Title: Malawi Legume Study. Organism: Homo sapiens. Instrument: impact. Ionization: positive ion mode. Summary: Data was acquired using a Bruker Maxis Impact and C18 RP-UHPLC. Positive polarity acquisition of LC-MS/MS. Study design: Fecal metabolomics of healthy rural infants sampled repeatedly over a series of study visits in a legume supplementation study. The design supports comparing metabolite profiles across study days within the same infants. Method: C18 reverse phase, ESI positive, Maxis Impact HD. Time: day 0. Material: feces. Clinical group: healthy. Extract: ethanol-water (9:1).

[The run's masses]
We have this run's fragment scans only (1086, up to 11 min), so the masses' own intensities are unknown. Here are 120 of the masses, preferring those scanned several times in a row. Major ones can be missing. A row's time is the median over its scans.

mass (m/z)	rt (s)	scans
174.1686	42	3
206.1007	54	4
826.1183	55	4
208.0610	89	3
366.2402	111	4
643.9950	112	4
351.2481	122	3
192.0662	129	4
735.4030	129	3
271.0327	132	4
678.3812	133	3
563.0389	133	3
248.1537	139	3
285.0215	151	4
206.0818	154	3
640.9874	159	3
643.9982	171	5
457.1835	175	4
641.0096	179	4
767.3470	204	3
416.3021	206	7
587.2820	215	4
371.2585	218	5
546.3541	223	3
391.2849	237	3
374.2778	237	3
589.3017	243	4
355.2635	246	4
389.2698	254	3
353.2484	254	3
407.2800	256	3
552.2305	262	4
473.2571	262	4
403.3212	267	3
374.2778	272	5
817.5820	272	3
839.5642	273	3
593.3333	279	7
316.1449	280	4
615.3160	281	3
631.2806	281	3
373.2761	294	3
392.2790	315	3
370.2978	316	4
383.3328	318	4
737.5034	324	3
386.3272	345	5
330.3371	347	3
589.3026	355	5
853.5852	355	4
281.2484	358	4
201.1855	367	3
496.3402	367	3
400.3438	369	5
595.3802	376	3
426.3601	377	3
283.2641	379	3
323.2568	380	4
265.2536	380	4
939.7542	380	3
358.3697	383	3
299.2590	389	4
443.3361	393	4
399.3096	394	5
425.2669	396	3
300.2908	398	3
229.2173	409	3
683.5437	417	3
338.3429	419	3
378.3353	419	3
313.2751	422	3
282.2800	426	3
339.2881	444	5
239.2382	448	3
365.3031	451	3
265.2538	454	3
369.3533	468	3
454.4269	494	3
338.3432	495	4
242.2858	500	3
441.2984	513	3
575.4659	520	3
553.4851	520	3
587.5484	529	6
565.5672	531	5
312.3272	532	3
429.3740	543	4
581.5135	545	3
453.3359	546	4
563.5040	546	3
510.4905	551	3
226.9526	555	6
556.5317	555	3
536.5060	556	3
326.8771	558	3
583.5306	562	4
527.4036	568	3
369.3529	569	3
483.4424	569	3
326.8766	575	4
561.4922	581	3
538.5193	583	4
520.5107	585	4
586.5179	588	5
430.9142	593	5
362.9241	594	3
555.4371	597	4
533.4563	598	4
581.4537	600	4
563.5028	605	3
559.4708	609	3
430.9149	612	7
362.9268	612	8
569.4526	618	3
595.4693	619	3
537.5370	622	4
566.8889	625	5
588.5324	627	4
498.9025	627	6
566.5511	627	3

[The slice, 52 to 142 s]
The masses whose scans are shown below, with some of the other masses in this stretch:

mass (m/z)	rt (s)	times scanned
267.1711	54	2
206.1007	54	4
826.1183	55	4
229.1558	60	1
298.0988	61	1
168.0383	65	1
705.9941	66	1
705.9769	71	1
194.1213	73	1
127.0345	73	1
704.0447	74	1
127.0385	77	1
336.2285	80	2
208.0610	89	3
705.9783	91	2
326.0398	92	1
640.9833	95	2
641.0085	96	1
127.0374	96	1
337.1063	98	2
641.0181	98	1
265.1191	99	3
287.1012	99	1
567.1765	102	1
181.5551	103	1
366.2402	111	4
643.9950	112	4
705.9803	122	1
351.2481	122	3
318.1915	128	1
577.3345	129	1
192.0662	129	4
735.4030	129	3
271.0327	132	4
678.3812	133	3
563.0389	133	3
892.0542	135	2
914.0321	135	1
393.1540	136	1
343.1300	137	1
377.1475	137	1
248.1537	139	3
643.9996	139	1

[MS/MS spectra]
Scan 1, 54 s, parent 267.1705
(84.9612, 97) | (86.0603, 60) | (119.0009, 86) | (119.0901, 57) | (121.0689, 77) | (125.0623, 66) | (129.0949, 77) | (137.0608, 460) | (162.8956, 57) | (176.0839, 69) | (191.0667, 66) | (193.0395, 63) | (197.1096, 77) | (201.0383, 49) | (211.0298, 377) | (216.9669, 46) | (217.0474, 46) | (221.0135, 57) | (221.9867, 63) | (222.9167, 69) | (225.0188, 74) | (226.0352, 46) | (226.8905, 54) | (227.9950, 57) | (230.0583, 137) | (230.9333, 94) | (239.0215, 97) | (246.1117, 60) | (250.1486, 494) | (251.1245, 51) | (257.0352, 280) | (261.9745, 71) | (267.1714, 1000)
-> Best ion formula, uncertain: C14H23N2O3+.

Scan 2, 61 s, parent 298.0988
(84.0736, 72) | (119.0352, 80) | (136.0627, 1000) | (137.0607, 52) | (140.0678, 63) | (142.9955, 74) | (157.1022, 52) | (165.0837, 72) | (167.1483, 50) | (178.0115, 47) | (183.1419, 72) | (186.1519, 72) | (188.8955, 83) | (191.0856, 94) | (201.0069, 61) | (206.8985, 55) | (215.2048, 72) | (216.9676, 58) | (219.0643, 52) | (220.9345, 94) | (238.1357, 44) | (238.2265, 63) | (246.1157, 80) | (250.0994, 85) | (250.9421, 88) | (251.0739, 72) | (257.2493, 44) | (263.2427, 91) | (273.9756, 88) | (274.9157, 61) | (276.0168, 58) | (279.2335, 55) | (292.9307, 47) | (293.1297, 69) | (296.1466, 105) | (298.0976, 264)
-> Ion C11H16N5O3S+, likely [M+H]+ of C11H15N5O3S; structure open. This scan alone may not settle the call.
Peak assignments: 298.0976 C11H16N5O3S+ (precursor) | 201.0069 C5H5N4O3S+ | 137.0607 C8H9O2+ | 136.0627 C5H6N5+ | 119.0352 C5H3N4+
Ranked candidates for C11H15N5O3S [M+H]+: 5'-methylthioadenosine, CSCC1OC(n2cnc3c(N)ncnc32)C(O)C1O: 0.07 | CSC1C(O)C(CO)OC1n1cnc2c(N)ncnc21: 0.06 | 2-(6-aminopurin-9-yl)-5-(1-sulfanylethyl)oxolane-3,4-diol, CC(S)C1OC(n2cnc3c(N)ncnc32)C(O)C1O: 0.03 | not listed: 0.84

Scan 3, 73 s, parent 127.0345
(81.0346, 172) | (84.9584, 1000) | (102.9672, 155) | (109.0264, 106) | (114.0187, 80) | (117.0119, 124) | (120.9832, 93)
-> Not annotated.

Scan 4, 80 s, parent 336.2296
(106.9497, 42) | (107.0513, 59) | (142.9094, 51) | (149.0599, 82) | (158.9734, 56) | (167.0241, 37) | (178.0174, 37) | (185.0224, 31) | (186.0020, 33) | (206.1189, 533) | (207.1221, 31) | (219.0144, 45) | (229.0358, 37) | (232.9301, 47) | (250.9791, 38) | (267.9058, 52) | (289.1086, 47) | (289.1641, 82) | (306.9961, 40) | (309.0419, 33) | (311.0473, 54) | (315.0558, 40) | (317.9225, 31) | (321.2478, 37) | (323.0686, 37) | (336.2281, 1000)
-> Ion C18H30N3O3+, likely [M+H]+ of C18H29N3O3; structure open. Class: Phenols. This scan alone may not settle the call.
Peak assignments: 336.2281 C18H30N3O3+ (precursor) | 206.1189 C12H16NO2+ | 149.0599 C9H9O2+
Ranked candidates for C18H29N3O3 [M+H]+: CC(=O)NCCCCNCCCNC(=O)CCc1ccc(O)cc1 (in silico): 0.20 | not listed: 0.80

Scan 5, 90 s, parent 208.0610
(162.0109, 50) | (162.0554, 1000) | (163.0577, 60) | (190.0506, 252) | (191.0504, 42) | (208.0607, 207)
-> Ion C10H10NO4+, likely [M+H]+ of C10H9NO4; structure open. This scan alone may not settle the call.
Peak assignments: 208.0607 C10H10NO4+ (precursor) | 190.0506 C10H8NO3+ | 162.0554 C9H8NO2+

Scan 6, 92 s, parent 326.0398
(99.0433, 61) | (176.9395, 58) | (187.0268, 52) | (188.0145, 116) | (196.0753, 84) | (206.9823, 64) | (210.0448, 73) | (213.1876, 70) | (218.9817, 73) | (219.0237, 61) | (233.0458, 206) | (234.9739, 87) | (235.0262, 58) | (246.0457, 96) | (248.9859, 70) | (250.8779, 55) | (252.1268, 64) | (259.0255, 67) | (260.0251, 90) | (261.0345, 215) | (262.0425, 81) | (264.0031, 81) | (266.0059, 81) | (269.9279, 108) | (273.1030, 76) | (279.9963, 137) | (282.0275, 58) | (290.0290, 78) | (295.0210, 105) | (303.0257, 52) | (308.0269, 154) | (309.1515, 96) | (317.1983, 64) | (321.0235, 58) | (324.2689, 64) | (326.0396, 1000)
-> Best ion formula, uncertain: C11H12N5O3S2+. This scan alone may not settle the call.

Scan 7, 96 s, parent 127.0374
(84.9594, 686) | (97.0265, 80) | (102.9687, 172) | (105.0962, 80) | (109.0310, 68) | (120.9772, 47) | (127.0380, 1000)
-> Likely inorganic or metal-containing ion.

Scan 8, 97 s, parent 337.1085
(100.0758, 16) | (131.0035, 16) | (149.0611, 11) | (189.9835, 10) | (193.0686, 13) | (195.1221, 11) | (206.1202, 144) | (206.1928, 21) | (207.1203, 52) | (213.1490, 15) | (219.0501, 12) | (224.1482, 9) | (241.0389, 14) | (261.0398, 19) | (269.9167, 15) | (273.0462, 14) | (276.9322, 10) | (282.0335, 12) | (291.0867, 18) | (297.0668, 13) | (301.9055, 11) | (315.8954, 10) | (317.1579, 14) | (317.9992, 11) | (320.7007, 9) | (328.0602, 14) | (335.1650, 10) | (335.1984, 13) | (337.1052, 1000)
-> Best ion formula, uncertain: C18H18NaO5+. This ion alone may not settle the call.

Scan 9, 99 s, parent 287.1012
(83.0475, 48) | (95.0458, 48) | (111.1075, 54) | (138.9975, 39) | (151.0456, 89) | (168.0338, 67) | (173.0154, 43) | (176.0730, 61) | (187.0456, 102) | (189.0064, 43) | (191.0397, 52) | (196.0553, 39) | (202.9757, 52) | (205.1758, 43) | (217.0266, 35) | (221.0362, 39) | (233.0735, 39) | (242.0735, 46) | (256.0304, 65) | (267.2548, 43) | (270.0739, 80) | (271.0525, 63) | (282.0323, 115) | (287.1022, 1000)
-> Composition C13H16N2NaO4+; not identified further. This ion alone may not settle the call.

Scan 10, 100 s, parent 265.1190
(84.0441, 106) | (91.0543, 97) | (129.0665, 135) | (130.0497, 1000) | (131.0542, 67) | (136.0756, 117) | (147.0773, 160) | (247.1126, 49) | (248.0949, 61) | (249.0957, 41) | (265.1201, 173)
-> [M+H]+, C13H16N2O4, NC(=O)CCC(NC(=O)Cc1ccccc1)C(=O)O, Phenylacetylglutamine [level 2].
Peak assignments: 265.1201 C13H17N2O4+ (precursor) | 147.0773 C5H11N2O3+ (piece *NC(CCC(N)=O)C(=O)O) | 136.0756 C8H10NO+ (piece *NC(=O)Cc1ccccc1) | 130.0497 C5H8NO3+ (piece *C(CCC(N)=O)C(=O)O) | 129.0665 C5H9N2O2+ | 91.0543 C7H7+ benzyl/tropylium | 84.0441 C4H6NO+

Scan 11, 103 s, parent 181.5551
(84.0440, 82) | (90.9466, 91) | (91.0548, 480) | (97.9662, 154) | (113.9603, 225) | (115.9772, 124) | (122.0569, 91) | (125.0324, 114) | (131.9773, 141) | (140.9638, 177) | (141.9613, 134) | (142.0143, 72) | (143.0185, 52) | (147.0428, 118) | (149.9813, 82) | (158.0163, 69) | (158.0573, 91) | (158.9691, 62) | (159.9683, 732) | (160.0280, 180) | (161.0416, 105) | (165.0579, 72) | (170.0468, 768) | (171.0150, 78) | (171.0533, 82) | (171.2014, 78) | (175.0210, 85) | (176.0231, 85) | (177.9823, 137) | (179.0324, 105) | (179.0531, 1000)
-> Not annotated.

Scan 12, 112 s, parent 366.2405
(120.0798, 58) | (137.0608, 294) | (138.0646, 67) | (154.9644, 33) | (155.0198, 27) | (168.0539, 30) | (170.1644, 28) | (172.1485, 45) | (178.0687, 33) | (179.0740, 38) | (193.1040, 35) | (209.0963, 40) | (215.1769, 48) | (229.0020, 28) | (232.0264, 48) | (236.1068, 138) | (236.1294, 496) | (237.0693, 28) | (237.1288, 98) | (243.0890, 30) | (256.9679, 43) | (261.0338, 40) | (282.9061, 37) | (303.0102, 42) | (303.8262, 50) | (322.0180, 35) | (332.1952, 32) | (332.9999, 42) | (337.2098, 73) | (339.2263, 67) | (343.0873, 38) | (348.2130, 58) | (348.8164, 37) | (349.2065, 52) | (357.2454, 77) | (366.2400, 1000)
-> Ion C19H32N3O4+, likely [M+H]+ of C19H31N3O4; structure open. Class: Phenols. This scan alone may not settle the call.
Peak assignments: 366.2400 C19H32N3O4+ (precursor) | 339.2263 C18H31N2O4+ | 337.2098 C18H29N2O4+ | 332.1952 C18H26N3O3+ | 237.1288 C17H17O+ | 236.1294 C13H18NO3+ | 215.1769 C11H23N2O2+ | 170.1644 C9H20N3+ | 137.0608 C8H9O2+ | 120.0798 C8H10N+
Ranked candidates for C19H31N3O4 [M+H]+: COc1cc(CCC(=O)NCCCNCCCCNC(C)=O)ccc1O (in silico): 0.18 | not listed: 0.82

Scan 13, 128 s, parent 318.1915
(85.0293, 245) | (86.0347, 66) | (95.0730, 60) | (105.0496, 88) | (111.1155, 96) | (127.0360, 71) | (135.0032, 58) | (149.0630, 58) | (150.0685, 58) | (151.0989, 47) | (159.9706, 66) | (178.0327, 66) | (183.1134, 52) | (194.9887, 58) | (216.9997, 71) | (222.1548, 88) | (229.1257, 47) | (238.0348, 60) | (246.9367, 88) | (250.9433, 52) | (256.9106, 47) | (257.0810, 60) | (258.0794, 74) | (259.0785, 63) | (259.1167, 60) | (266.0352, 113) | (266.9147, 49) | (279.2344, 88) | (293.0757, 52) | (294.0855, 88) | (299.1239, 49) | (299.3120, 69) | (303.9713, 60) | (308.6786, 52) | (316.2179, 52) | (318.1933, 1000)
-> Composition C15H28NO6+; not identified further. This scan alone may not settle the call.

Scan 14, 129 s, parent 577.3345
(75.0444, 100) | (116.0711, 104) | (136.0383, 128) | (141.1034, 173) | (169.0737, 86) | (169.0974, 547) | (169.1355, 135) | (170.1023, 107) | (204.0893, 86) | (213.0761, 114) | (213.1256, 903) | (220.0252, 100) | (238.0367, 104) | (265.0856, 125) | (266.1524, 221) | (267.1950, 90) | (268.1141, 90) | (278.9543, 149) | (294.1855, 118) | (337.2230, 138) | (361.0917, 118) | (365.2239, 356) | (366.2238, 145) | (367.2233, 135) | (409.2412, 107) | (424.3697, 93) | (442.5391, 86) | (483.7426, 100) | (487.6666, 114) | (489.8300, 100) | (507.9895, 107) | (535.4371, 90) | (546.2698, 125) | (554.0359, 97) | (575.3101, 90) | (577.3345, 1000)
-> Ion C28H45N6O7+, likely [M+H]+ of C28H44N6O7; structure open. Class: Polypeptides. This scan alone may not settle the call.
Peak assignments: 577.3345 C28H45N6O7+ (precursor) | 365.2239 C23H29N2O2+ | 294.1855 C20H24NO+ | 265.0856 C17H13O3+ | 169.0974 C8H13N2O2+ | 141.1034 C7H13N2O+ | 136.0383 C7H6NO2+ | 116.0711 C5H10NO2+ | 75.0444 C3H7O2+
Ranked candidates for C28H44N6O7 [M+H]+: CC(N)C(=O)N1CCCC1C(=O)N1CCCC1C(=O)NC(C(=O)N1CCCC1C(=O)N1CCCC1C(=O)O)C(C)C (in silico): 0.17 | not listed: 0.83

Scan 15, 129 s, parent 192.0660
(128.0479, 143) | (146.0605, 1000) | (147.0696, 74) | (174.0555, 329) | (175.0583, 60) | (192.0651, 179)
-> Likely (2-oxo-2,3-dihydro-1H-indol-3-yl)acetic acid, O=C(O)CC1C(O)=Nc2ccccc21 (C10H9NO3, [M+H]+). Class: Indoles and derivatives.
Peak assignments: 192.0651 C10H10NO3+ (precursor) | 174.0555 C10H8NO2+ | 146.0605 C9H8NO+
Ranked candidates for C10H9NO3 [M+H]+: (2-oxo-2,3-dihydro-1H-indol-3-yl)acetic acid, O=C(O)CC1C(O)=Nc2ccccc21: 0.77 | 4-hydroxy-1,2-dihydroquinoline-2-carboxylic acid, O=C(O)C1C=C(O)c2ccccc2N1: 0.03 | not listed: 0.20

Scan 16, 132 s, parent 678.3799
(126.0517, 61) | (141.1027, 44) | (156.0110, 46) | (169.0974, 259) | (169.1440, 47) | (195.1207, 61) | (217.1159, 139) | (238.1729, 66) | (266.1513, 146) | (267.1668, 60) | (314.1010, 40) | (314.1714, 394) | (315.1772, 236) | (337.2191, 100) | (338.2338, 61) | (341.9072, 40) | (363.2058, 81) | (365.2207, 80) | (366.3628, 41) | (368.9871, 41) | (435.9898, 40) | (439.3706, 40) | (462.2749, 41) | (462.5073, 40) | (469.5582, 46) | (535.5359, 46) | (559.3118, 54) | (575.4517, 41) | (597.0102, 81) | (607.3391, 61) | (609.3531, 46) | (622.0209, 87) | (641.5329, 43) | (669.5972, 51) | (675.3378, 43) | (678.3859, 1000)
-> Ion C32H52N7O9+, likely [M+H]+ of C32H51N7O9; structure open. This scan alone may not settle the call.
Peak assignments: 678.3859 C32H52N7O9+ (precursor) | 609.3531 C30H49N4O9+ | 439.3706 C29H47N2O+ | 267.1668 C9H23N4O5+ | 169.1440 C8H17N4+ | 169.0974 C8H13N2O2+ | 141.1027 C7H13N2O+
Ranked candidates for C32H51N7O9 [M+H]+: CC(N)C(=O)N1CCCC1C(=O)N1CCCC1C(=O)NC(C(=O)N1CCCC1C(=O)N1CCCC1C(=O)NC(C(=O)O)C(C)O)C(C)C (in silico): 0.14 | not listed: 0.86

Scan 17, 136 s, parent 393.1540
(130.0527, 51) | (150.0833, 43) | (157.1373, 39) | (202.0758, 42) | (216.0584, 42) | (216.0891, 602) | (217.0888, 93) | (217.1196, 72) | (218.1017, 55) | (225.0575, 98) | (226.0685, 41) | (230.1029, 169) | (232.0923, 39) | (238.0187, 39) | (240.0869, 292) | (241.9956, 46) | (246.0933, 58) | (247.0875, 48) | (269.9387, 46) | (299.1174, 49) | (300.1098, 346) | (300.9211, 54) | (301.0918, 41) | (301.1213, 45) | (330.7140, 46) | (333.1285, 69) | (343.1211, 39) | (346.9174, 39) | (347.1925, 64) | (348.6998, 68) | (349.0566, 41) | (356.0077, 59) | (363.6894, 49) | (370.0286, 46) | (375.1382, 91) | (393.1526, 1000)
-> Ion C16H21N6O6+, likely [M+H]+ of C16H20N6O6; structure open. This scan alone may not settle the call.
Peak assignments: 393.1526 C16H21N6O6+ (precursor) | 375.1382 C16H19N6O5+ | 333.1285 C14H17N6O4+ | 301.0918 C14H13N4O4+ | 300.1098 C14H14N5O3+ | 238.0187 C7H4N5O5+ | 232.0923 C8H14N3O5+ | 218.1017 C9H16NO5+ | 217.1196 C10H13N6+ | 216.0891 C10H10N5O+
Ranked candidates for C16H20N6O6 [M+H]+: COC(=O)NC(C(=O)OC)C(O)Cc1c(C)nc2n(C)c3nc[nH]c3c(=O)n12: 0.28 | not listed: 0.72

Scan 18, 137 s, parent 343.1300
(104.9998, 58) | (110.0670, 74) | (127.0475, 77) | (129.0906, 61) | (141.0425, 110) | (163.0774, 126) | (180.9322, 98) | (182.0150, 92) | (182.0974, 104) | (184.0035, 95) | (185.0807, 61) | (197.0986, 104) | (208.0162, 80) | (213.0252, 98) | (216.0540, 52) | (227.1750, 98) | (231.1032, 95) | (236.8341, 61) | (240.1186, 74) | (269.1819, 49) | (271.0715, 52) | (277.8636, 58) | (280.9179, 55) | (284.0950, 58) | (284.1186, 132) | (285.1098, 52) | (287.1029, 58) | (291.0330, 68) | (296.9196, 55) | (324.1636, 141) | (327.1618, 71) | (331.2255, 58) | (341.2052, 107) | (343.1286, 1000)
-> Best ion formula, uncertain: C18H19N2O5+. This scan alone may not settle the call.

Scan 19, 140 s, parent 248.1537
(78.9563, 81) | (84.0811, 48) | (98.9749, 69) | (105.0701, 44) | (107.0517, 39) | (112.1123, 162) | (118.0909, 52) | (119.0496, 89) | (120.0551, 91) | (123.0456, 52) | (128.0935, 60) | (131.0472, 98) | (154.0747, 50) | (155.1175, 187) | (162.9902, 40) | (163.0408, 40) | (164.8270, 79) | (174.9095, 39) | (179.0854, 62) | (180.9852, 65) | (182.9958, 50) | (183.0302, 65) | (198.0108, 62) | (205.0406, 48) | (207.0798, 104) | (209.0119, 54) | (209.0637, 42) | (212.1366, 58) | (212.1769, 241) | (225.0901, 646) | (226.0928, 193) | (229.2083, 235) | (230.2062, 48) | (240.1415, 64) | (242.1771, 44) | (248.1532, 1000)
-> Precursor loses HCl to 212.1769. Low-mass fragments fit 112.1123 C7H14N+, 84.0811 C5H10N+.

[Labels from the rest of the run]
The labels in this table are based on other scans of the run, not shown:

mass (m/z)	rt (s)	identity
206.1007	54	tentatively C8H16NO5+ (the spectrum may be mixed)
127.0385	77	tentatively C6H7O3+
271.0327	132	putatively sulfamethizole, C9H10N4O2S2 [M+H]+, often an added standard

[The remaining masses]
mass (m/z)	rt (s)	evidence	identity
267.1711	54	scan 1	tentatively C14H23N2O3+
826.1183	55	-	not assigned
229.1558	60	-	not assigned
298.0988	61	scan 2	probably C11H15N5O3S [M+H]+
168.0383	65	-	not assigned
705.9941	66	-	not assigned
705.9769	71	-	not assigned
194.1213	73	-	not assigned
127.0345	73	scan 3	not assigned
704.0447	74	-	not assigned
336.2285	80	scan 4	probably C18H29N3O3 [M+H]+
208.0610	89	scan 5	probably C10H9NO4 [M+H]+
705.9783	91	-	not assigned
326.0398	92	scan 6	tentatively C11H12N5O3S2+
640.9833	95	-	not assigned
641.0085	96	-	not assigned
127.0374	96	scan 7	probably an inorganic or metal-containing ion
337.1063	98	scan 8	tentatively C18H18NaO5+
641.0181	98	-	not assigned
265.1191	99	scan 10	putatively Phenylacetylglutamine, C13H16N2O4 [M+H]+
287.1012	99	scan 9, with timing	probably [M+Na]+ of the molecule that gives 265.1191 (putatively Phenylacetylglutamine)
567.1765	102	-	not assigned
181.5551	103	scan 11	not assigned
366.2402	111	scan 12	probably C19H31N3O4 [M+H]+
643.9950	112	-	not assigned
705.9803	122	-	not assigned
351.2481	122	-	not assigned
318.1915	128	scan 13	probably C15H28NO6+
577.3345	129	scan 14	probably C28H44N6O7 [M+H]+
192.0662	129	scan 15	likely (2-oxo-2,3-dihydro-1H-indol-3-yl)acetic acid, C10H9NO3 [M+H]+
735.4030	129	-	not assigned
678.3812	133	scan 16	probably C32H51N7O9 [M+H]+
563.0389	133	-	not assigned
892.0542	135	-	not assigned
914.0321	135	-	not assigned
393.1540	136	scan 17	probably C16H20N6O6 [M+H]+
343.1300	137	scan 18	tentatively C18H19N2O5+
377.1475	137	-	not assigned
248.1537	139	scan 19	not assigned
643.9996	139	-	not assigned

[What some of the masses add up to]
- At 99 s, 2 masses probably come from one molecule, putatively Phenylacetylglutamine (C13H16N2O4): 265.1191 [M+H]+ and 287.1012 [M+Na]+.